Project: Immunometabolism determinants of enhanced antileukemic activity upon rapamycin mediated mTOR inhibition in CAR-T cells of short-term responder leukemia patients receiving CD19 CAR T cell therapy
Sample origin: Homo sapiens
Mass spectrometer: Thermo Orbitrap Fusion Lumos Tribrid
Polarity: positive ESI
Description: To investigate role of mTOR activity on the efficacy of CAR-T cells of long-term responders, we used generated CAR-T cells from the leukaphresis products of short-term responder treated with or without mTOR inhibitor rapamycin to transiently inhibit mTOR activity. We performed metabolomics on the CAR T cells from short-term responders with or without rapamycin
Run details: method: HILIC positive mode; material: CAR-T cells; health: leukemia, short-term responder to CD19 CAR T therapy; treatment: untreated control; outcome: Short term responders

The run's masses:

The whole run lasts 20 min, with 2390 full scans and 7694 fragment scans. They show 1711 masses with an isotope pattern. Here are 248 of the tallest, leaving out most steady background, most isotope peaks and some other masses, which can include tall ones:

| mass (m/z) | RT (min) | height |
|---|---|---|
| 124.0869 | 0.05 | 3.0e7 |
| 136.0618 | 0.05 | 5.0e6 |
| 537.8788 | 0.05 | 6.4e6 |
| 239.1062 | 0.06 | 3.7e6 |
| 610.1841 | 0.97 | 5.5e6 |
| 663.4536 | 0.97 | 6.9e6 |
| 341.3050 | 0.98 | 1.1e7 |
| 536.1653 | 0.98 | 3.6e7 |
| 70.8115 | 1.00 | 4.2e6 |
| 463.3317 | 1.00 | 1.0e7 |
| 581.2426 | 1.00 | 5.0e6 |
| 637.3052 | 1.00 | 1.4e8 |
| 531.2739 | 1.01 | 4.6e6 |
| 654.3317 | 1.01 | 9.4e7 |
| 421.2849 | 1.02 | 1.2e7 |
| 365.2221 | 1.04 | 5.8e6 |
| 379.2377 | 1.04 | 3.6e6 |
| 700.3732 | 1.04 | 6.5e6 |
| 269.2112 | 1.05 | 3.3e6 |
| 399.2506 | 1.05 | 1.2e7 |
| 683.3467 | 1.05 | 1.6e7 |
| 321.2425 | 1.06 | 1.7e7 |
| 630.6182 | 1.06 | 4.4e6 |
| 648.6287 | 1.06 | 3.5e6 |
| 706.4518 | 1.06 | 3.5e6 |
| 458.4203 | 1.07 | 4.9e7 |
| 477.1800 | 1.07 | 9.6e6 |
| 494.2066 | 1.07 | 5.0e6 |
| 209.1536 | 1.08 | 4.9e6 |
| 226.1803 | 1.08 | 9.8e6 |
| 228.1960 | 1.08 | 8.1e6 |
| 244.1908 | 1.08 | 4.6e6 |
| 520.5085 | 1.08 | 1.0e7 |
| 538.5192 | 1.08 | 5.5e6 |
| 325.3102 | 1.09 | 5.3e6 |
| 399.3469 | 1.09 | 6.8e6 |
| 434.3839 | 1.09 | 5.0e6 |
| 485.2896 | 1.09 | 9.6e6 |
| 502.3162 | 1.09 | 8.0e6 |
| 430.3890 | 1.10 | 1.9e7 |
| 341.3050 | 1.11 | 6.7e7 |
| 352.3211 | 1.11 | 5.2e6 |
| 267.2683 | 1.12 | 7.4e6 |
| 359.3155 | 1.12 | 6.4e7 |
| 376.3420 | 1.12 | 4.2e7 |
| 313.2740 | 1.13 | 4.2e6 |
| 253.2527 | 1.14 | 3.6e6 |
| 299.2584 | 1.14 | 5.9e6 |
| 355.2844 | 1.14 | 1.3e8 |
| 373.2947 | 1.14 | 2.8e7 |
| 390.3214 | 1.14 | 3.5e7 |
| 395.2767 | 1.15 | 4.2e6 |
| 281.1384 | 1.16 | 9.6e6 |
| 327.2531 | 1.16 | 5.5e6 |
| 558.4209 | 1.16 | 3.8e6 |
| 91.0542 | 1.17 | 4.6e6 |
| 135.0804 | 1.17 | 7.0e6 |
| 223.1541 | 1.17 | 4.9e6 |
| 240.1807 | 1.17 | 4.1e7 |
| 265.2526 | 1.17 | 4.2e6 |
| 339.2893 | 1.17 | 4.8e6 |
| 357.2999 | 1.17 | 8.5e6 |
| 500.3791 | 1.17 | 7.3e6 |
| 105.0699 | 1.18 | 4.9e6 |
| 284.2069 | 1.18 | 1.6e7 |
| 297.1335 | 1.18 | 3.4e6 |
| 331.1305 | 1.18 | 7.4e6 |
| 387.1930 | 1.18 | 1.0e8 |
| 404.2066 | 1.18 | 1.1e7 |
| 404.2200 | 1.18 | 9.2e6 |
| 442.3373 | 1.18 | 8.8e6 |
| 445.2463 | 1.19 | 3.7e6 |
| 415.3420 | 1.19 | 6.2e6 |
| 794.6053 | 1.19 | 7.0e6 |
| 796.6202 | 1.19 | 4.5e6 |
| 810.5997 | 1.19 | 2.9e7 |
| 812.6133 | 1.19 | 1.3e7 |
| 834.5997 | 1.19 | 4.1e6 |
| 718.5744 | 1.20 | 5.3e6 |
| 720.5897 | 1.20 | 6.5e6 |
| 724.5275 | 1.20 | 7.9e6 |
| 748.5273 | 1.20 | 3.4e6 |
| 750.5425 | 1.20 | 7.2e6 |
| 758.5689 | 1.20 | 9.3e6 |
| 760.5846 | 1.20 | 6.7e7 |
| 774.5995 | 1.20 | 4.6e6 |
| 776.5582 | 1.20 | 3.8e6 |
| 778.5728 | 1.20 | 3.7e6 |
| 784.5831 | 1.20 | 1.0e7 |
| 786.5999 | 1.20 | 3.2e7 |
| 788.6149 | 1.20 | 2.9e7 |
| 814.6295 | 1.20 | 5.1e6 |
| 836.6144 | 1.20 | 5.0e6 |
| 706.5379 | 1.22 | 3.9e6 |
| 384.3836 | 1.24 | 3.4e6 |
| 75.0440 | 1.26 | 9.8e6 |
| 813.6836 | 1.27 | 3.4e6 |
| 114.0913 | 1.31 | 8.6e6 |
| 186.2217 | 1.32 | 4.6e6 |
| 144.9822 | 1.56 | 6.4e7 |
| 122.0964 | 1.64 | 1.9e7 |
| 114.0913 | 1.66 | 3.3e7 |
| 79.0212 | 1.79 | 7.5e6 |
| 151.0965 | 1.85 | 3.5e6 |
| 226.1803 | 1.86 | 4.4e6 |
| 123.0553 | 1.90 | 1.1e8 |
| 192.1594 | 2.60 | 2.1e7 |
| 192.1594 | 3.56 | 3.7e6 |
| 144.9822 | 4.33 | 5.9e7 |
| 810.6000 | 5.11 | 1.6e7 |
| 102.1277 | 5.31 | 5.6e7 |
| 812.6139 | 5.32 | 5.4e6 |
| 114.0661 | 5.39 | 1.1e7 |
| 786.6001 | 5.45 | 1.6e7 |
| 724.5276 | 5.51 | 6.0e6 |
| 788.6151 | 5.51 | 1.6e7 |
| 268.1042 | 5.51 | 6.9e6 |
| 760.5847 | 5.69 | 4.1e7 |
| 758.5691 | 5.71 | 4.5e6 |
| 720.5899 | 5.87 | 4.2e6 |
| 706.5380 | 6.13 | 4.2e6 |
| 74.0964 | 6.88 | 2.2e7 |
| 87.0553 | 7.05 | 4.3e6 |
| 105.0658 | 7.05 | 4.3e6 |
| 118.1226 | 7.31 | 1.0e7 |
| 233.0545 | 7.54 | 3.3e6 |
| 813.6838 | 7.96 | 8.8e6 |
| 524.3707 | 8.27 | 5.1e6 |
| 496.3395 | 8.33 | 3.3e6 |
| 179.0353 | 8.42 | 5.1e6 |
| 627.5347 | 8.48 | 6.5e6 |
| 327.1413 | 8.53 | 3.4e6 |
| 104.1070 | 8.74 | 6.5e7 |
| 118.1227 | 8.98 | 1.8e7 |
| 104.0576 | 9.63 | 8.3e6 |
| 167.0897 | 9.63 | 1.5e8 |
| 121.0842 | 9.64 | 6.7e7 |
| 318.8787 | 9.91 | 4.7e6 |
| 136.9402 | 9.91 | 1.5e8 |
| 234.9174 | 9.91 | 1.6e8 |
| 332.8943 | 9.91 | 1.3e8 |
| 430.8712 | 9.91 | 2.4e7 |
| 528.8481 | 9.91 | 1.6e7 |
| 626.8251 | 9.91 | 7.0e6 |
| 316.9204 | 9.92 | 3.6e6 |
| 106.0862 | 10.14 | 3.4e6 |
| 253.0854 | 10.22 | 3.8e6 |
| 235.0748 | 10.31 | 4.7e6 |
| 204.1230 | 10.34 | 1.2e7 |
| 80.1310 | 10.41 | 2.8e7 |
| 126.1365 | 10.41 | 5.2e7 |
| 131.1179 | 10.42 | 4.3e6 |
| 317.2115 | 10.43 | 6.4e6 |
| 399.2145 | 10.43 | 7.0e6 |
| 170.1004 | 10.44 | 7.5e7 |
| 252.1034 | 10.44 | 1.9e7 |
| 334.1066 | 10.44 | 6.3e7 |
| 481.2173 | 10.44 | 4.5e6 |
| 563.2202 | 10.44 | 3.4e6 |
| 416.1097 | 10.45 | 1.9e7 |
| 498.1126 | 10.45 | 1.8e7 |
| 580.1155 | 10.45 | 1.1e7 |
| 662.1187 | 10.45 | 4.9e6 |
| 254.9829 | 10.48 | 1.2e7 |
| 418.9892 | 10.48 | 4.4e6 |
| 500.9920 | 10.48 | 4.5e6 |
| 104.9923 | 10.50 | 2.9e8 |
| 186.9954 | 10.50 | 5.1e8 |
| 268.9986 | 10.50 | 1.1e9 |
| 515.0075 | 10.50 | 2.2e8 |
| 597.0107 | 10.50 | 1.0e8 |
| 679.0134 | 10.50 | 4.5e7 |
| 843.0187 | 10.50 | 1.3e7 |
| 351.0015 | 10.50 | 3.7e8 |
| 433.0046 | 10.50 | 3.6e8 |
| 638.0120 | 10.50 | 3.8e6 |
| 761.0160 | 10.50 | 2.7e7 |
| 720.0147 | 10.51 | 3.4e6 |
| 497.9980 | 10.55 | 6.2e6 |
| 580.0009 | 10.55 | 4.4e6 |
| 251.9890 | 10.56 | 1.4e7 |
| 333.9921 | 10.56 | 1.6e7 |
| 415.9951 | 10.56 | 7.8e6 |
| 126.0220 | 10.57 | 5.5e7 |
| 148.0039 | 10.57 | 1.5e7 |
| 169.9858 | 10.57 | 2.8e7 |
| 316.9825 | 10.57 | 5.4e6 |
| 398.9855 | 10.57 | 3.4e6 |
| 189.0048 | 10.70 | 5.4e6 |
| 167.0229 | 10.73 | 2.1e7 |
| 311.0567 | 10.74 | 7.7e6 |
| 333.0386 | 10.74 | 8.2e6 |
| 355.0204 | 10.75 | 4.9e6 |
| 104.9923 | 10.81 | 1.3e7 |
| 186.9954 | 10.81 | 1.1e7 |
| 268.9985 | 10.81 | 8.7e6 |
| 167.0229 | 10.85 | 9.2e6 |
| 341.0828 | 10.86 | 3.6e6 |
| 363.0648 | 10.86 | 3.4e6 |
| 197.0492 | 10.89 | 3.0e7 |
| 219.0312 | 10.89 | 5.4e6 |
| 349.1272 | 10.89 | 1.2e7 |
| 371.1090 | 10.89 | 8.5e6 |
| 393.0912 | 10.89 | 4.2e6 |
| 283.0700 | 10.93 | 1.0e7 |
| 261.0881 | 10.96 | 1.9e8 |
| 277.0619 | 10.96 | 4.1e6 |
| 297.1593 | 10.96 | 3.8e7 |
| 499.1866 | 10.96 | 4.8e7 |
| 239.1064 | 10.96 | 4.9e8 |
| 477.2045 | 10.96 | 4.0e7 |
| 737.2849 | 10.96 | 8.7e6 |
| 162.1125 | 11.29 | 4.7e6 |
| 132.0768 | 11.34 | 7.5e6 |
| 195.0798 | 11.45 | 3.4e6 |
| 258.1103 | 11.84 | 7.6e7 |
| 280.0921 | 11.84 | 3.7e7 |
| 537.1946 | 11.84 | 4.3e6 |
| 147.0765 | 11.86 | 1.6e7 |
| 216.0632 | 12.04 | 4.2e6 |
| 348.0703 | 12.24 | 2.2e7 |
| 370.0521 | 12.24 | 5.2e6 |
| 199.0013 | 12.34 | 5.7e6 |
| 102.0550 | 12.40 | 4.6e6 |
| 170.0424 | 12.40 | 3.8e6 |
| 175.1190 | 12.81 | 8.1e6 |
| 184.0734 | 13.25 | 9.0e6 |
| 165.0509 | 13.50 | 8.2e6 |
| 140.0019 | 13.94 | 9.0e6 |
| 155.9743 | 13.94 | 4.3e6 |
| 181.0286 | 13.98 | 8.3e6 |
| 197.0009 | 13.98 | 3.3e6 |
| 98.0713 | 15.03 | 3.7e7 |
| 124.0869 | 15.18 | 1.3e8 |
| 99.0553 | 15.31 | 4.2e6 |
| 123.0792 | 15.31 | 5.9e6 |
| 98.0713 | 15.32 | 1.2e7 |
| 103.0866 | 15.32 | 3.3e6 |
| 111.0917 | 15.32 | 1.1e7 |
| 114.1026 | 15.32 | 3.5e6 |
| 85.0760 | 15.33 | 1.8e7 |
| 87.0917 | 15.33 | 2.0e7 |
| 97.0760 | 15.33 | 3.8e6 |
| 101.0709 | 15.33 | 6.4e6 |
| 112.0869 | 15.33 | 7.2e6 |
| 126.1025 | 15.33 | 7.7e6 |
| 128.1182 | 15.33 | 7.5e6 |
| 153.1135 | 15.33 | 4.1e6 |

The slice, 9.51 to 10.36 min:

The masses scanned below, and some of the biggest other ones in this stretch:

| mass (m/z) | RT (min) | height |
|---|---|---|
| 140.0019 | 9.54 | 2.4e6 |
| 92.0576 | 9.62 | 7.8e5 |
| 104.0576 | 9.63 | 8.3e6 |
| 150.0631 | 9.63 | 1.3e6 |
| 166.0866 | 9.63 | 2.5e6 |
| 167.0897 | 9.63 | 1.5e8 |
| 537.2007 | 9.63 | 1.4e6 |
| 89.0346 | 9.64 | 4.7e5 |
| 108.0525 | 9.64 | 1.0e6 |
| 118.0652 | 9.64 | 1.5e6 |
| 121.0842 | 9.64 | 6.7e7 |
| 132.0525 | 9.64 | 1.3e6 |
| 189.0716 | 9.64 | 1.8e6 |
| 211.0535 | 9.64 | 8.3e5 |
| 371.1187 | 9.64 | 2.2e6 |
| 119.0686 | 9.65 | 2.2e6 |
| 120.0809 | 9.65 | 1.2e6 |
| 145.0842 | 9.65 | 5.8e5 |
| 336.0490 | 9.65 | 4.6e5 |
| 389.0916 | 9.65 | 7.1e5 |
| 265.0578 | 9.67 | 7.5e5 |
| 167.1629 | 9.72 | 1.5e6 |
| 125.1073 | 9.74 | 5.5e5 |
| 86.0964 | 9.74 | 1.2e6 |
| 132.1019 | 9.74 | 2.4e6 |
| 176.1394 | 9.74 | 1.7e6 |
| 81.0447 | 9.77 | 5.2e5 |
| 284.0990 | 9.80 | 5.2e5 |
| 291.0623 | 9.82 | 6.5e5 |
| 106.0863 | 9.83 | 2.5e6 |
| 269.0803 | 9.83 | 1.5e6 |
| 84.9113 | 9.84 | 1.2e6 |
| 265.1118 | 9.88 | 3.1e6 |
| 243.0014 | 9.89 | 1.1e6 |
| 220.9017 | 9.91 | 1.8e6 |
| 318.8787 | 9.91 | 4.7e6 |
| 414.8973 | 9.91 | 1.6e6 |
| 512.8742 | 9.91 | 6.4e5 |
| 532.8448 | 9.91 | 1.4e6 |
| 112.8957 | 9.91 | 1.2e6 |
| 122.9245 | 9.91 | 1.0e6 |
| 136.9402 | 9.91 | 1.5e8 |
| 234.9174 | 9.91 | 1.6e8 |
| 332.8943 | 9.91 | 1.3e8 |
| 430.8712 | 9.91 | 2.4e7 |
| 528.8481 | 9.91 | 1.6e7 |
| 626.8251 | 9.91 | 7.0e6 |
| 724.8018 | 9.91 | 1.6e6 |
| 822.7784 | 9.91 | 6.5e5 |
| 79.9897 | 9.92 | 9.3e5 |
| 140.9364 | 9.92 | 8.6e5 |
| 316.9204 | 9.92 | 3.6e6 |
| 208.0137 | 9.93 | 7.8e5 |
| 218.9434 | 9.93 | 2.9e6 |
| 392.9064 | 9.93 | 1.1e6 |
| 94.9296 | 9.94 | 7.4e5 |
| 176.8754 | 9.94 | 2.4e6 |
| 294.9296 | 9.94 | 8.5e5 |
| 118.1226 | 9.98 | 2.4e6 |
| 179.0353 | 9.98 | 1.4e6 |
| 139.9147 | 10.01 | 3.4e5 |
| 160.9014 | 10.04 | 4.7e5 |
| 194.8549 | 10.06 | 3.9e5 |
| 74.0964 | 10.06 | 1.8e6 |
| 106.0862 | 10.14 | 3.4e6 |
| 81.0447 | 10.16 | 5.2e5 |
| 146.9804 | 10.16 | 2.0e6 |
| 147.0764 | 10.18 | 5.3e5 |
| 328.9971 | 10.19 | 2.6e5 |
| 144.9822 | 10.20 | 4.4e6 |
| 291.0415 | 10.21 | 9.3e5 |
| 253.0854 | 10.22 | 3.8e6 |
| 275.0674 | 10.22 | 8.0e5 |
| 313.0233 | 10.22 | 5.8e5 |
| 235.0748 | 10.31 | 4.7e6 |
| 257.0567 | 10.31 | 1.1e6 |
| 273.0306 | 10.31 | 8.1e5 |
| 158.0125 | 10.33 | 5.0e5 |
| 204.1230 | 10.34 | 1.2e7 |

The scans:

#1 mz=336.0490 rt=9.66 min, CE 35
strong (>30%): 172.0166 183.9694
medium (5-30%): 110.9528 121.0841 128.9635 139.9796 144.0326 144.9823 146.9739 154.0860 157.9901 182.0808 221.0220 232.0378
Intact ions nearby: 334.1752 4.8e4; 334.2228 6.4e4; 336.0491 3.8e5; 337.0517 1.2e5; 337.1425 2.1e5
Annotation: Small ions: 154.0860 C8H12NO2+.

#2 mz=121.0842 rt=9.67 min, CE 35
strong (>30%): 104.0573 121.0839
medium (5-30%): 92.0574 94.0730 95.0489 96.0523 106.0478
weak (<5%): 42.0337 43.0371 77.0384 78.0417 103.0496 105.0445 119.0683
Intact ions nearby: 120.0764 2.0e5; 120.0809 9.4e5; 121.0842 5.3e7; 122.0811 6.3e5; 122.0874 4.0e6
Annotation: Losses from the precursor: NH3 to 104.0573, HCN to 94.0730.

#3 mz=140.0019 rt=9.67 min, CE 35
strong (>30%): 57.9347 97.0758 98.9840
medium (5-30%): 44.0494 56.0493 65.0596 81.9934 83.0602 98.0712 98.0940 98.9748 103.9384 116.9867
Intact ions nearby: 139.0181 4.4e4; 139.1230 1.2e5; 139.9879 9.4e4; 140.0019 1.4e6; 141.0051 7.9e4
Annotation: Likely inorganic or metal-containing ion. A better scan would help confirm this. (p = 0.78)

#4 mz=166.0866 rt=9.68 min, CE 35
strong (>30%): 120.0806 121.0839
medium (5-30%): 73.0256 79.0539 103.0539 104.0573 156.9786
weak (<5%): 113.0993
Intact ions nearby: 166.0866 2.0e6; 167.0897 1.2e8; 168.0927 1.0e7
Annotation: Losses from the precursor: CH2O2 to 120.0806. Small ions: 120.0806 C8H10N+, 103.0539 C8H7+, 79.0539 C6H7+. Commonly read as 120.0806 (phenylalanine immonium), though other structures fit.

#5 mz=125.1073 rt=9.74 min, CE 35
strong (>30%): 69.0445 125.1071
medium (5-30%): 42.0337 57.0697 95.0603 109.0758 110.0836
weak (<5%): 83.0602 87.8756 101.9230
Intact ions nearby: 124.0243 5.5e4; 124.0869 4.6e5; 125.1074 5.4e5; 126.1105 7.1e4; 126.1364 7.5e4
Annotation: The ion is C7H13N2+. (p = 1.00) Class: Azoles.

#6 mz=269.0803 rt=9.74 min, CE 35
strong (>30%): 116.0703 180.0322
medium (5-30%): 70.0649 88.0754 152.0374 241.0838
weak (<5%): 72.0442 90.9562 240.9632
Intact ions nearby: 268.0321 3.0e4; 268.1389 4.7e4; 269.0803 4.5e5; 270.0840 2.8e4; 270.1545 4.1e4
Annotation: Likely formula C8H16N2O6S ([M+H]+, ion C8H17N2O6S+). (p = 0.94).
Possible structures for C8H16N2O6S [M+H]+ (probability): O=CN(CCO)CCN(C=O)CCS(=O)(=O)O (46%); not listed (54%)

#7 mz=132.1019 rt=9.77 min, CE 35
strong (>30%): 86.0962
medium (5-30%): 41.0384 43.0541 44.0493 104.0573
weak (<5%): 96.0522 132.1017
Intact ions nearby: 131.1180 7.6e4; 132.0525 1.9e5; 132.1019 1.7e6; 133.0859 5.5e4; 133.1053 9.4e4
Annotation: [M+H]+ of C6H13NO2; probably Leucine, CC(C)CC(N)C(=O)O or a near isomer. (p = 0.80) Class: Carboxylic acids and derivatives.

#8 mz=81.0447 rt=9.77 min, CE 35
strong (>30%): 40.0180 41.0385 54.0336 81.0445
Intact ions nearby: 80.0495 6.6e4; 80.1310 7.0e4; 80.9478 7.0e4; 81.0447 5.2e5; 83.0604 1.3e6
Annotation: The ion is C4H5N2+. (p = 1.00)

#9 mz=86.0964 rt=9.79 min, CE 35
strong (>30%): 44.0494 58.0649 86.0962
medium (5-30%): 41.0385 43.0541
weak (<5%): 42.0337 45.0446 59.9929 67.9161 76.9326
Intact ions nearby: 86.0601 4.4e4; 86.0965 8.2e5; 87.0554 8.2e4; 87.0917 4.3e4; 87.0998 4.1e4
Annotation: Comes out with scan 7, whose fragments include this mass, so it may be a piece broken off in the ion source. Going by this scan only: The ion is C5H12N+. May be an in-source fragment. (p = 1.00)

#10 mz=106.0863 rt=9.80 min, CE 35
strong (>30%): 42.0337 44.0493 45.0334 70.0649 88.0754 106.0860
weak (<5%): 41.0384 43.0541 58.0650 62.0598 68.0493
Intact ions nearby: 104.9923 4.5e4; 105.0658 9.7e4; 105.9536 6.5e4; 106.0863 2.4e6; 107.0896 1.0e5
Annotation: C4H11NO2, seen as [M+H]+. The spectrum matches Diethanolamine, OCCNCCO (MSI level 2). Compound class: Organic nitrogen compounds / Organonitrogen compounds.

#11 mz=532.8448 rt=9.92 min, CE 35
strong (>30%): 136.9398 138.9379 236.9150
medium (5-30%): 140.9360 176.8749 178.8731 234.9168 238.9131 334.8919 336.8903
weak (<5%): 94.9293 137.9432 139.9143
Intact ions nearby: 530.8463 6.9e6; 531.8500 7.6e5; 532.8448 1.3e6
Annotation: Likely inorganic or metal-containing ion. (p = 0.80)

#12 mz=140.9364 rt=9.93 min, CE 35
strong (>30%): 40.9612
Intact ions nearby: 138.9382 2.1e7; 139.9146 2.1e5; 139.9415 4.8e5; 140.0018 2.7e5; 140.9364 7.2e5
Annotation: Likely inorganic or metal-containing ion. (p = 0.65)

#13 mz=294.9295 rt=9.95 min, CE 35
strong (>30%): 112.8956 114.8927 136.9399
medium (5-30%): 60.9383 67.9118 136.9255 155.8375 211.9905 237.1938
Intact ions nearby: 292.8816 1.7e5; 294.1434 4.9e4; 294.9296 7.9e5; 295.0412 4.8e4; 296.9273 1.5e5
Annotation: Likely inorganic or metal-containing ion. (p = 0.65)

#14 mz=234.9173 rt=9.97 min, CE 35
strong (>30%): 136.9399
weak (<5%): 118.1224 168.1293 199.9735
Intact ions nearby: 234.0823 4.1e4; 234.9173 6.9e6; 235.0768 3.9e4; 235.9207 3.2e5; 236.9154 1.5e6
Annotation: Likely inorganic or metal-containing ion. (p = 0.65)

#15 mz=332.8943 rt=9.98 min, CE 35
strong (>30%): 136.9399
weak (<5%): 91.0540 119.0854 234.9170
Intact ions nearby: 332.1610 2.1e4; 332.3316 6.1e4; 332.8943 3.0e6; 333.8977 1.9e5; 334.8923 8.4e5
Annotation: Likely inorganic or metal-containing ion. (p = 0.80)

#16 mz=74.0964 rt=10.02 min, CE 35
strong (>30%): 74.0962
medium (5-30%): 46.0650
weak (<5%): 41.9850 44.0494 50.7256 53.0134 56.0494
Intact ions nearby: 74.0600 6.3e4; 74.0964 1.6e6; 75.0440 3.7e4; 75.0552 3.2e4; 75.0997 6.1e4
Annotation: The ion is C4H12N+. (p = 1.00) Class: Organonitrogen compounds. May be an in-source fragment.

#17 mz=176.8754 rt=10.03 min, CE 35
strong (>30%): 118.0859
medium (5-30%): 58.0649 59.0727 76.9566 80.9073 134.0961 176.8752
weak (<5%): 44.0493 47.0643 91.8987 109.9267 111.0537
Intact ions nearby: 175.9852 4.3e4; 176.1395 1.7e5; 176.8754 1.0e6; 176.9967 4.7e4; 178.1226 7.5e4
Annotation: Unassigned.

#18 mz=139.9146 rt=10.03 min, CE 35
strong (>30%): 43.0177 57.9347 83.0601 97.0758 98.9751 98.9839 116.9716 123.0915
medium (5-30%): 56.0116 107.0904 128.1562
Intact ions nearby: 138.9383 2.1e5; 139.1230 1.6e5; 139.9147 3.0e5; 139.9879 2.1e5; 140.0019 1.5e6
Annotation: Unknown. The spectrum may be mixed.

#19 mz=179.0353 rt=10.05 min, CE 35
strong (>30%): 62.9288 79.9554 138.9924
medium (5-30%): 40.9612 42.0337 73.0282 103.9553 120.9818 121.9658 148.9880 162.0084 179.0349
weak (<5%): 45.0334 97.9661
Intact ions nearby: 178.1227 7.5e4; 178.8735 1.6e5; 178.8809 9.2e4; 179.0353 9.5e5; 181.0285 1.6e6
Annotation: Small ions: 73.0282 C3H5O2+.

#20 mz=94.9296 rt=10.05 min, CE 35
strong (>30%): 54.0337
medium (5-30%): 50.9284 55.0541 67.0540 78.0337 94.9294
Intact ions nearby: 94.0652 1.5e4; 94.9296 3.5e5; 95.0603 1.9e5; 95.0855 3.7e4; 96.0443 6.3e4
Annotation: Not annotated.

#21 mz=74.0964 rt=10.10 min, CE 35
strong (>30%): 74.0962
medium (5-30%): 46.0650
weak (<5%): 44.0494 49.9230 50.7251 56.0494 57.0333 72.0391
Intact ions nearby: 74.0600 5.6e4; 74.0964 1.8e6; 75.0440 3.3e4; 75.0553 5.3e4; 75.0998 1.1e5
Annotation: The ion is C4H12N+. (p = 1.00) Class: Organonitrogen compounds. May be an in-source fragment.

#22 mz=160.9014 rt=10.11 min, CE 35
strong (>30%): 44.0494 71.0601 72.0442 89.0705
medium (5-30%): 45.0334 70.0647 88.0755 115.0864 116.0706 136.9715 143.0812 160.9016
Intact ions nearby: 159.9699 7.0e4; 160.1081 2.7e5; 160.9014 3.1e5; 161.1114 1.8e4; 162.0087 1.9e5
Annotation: No confident match or formula.

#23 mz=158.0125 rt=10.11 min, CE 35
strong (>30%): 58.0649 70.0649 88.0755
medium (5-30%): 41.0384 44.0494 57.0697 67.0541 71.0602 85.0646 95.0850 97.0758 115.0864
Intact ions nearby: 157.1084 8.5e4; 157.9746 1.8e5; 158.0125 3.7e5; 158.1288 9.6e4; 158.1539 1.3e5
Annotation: Small ions: 41.0384 C3H5+. The spectrum may be mixed.

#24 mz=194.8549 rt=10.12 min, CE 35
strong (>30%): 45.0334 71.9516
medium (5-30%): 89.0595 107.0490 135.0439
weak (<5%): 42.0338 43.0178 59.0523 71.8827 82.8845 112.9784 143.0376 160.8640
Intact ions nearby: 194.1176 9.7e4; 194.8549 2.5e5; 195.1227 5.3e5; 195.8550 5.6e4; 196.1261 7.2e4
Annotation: Not annotated. The spectrum may be mixed.

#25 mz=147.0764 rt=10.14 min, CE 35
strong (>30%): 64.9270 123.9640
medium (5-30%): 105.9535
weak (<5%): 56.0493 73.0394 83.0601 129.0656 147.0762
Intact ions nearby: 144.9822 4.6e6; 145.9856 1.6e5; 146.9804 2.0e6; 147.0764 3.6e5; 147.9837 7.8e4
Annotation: The ion is C5H11N2O3+. Some main peaks are unassigned, so the spectrum may be mixed. The spectrum may be mixed.

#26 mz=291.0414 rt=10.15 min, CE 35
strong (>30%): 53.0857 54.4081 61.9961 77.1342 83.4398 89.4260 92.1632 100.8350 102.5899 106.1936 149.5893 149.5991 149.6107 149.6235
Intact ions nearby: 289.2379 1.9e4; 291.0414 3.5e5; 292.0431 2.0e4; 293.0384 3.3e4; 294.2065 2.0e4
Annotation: The ion is C8H16KN2O5S+. This ion alone may not settle the call. Some main peaks are unassigned, so the spectrum may be mixed.

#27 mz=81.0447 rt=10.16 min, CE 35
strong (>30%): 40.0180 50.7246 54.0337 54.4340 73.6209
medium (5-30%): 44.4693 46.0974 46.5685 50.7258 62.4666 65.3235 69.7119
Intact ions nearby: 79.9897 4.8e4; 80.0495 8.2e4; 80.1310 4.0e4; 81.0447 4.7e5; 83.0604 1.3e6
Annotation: The ion is C4H5N2+. Some main peaks are unassigned, so the spectrum may be mixed.

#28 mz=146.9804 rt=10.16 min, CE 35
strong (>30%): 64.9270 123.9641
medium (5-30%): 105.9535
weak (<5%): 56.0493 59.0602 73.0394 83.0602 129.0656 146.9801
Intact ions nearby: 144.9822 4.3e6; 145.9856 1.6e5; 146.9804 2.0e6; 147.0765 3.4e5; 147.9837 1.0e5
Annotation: Likely inorganic or metal-containing ion. (p = 0.80)

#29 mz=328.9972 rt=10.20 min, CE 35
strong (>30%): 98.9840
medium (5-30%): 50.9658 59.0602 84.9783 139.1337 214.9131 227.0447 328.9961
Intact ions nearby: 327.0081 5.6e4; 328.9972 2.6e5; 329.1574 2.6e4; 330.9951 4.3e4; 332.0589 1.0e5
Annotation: Likely inorganic or metal-containing ion. (p = 0.65)

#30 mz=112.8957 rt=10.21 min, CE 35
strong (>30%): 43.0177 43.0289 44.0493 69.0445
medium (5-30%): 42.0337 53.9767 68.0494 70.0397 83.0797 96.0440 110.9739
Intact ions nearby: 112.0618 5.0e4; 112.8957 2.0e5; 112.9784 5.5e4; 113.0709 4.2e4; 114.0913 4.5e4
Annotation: No confident match or formula.

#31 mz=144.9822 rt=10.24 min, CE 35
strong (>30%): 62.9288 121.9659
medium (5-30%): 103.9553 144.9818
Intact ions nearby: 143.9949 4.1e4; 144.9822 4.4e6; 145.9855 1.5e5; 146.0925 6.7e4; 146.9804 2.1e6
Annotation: Likely inorganic or metal-containing ion. (p = 0.80)

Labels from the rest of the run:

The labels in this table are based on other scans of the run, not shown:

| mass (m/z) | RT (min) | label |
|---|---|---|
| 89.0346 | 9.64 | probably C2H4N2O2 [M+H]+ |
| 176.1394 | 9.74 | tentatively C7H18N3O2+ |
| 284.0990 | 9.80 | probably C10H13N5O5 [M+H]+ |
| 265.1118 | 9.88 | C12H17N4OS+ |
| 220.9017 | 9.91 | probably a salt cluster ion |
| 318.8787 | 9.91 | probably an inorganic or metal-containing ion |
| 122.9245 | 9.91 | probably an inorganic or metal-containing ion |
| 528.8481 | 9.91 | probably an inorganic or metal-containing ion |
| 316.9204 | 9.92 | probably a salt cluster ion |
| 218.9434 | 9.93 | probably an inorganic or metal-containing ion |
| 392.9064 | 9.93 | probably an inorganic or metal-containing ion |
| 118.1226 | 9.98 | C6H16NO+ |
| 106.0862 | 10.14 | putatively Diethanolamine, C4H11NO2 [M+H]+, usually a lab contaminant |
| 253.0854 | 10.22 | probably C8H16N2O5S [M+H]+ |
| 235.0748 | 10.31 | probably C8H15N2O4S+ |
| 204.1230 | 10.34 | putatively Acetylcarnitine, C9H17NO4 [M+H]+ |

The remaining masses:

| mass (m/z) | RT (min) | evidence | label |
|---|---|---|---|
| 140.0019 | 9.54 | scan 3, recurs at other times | probably an inorganic or metal-containing ion (perhaps background, or a peak's tail) |
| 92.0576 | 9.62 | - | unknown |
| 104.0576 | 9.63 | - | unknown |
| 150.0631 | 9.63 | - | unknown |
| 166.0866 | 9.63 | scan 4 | unknown |
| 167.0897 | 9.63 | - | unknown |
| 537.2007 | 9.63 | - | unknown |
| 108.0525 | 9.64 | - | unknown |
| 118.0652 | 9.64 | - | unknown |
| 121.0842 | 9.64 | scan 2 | unknown |
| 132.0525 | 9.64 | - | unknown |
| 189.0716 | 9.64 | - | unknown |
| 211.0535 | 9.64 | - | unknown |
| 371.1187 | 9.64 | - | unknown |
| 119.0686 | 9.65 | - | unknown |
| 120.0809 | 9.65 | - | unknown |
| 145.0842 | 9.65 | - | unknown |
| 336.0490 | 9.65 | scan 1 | unknown |
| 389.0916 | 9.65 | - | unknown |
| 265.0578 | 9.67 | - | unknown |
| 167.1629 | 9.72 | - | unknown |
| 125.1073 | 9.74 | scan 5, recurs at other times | C7H13N2+ (perhaps background, or a peak's tail) |
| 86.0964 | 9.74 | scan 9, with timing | C5H12N+, probably an in-source fragment of the molecule that gives 132.1019 (likely Leucine or an isomer) |
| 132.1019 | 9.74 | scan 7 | likely Leucine or an isomer, C6H13NO2 [M+H]+ |
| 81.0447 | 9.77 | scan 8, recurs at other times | C4H5N2+ (perhaps background, or a peak's tail) |
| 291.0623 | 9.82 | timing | probably [M+Na]+ of the molecule that gives 269.0803 (C8H16N2O6S) |
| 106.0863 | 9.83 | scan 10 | putatively Diethanolamine, C4H11NO2 [M+H]+, usually a lab contaminant |
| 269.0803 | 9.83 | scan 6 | probably C8H16N2O6S [M+H]+ |
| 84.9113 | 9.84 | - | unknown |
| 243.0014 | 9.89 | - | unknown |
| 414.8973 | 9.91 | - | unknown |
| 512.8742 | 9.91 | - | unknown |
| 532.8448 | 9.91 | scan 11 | probably an inorganic or metal-containing ion |
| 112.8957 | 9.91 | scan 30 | unknown |
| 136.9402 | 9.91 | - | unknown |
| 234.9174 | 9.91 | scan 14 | probably an inorganic or metal-containing ion |
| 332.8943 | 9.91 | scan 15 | probably an inorganic or metal-containing ion |
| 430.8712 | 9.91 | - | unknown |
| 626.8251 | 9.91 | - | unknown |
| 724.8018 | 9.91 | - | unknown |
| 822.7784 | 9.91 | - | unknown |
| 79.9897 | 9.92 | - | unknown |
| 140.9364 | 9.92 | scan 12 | probably an inorganic or metal-containing ion |
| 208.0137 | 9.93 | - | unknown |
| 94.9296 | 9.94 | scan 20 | unknown |
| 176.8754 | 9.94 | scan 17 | unknown |
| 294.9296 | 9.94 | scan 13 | probably an inorganic or metal-containing ion |
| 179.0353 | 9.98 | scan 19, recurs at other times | unknown (perhaps background, or a peak's tail) |
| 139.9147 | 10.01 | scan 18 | unknown |
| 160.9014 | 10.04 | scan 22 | unknown |
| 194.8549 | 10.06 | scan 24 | unknown |
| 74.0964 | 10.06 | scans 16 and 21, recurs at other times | C4H12N+ (perhaps background, or a peak's tail) |
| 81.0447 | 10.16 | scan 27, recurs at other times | probably C4H5N2+ (the spectrum may be mixed) (perhaps background, or a peak's tail) |
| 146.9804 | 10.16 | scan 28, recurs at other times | probably an inorganic or metal-containing ion (perhaps background, or a peak's tail) |
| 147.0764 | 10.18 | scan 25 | probably C5H11N2O3+ (the spectrum may be mixed) |
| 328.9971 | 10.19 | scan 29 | probably an inorganic or metal-containing ion |
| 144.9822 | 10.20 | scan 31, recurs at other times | probably an inorganic or metal-containing ion (perhaps background, or a peak's tail) |
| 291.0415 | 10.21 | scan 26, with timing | probably [M+K]+ of the molecule that gives 253.0854 (C8H16N2O5S) |
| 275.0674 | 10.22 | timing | probably [M+Na]+ of the molecule that gives 253.0854 (C8H16N2O5S) |
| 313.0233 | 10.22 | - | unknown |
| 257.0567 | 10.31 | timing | probably [M+Na]+ of the molecule that gives 235.0748 (C8H14N2O4S) |
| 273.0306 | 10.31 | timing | probably [M+K]+ of the molecule that gives 235.0748 (C8H14N2O4S) |
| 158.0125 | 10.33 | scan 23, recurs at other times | unknown (perhaps background, or a peak's tail) |

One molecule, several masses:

- At 9.74 min, 2 masses probably come from one molecule, likely Leucine or an isomer (C6H13NO2): 132.1019 [M+H]+ and 86.0964 fragment.
- At 9.83 min, 2 masses probably come from one molecule, C8H16N2O6S: 269.0803 [M+H]+ and 291.0623 [M+Na]+.
- At 10.22 min, 3 masses probably come from one molecule, C8H16N2O5S: 253.0854 [M+H]+, 275.0674 [M+Na]+ and 291.0415 [M+K]+.
- At 10.31 min, 3 masses probably come from one molecule, C8H14N2O4S: 235.0748 [M+H]+, 257.0567 [M+Na]+ and 273.0306 [M+K]+.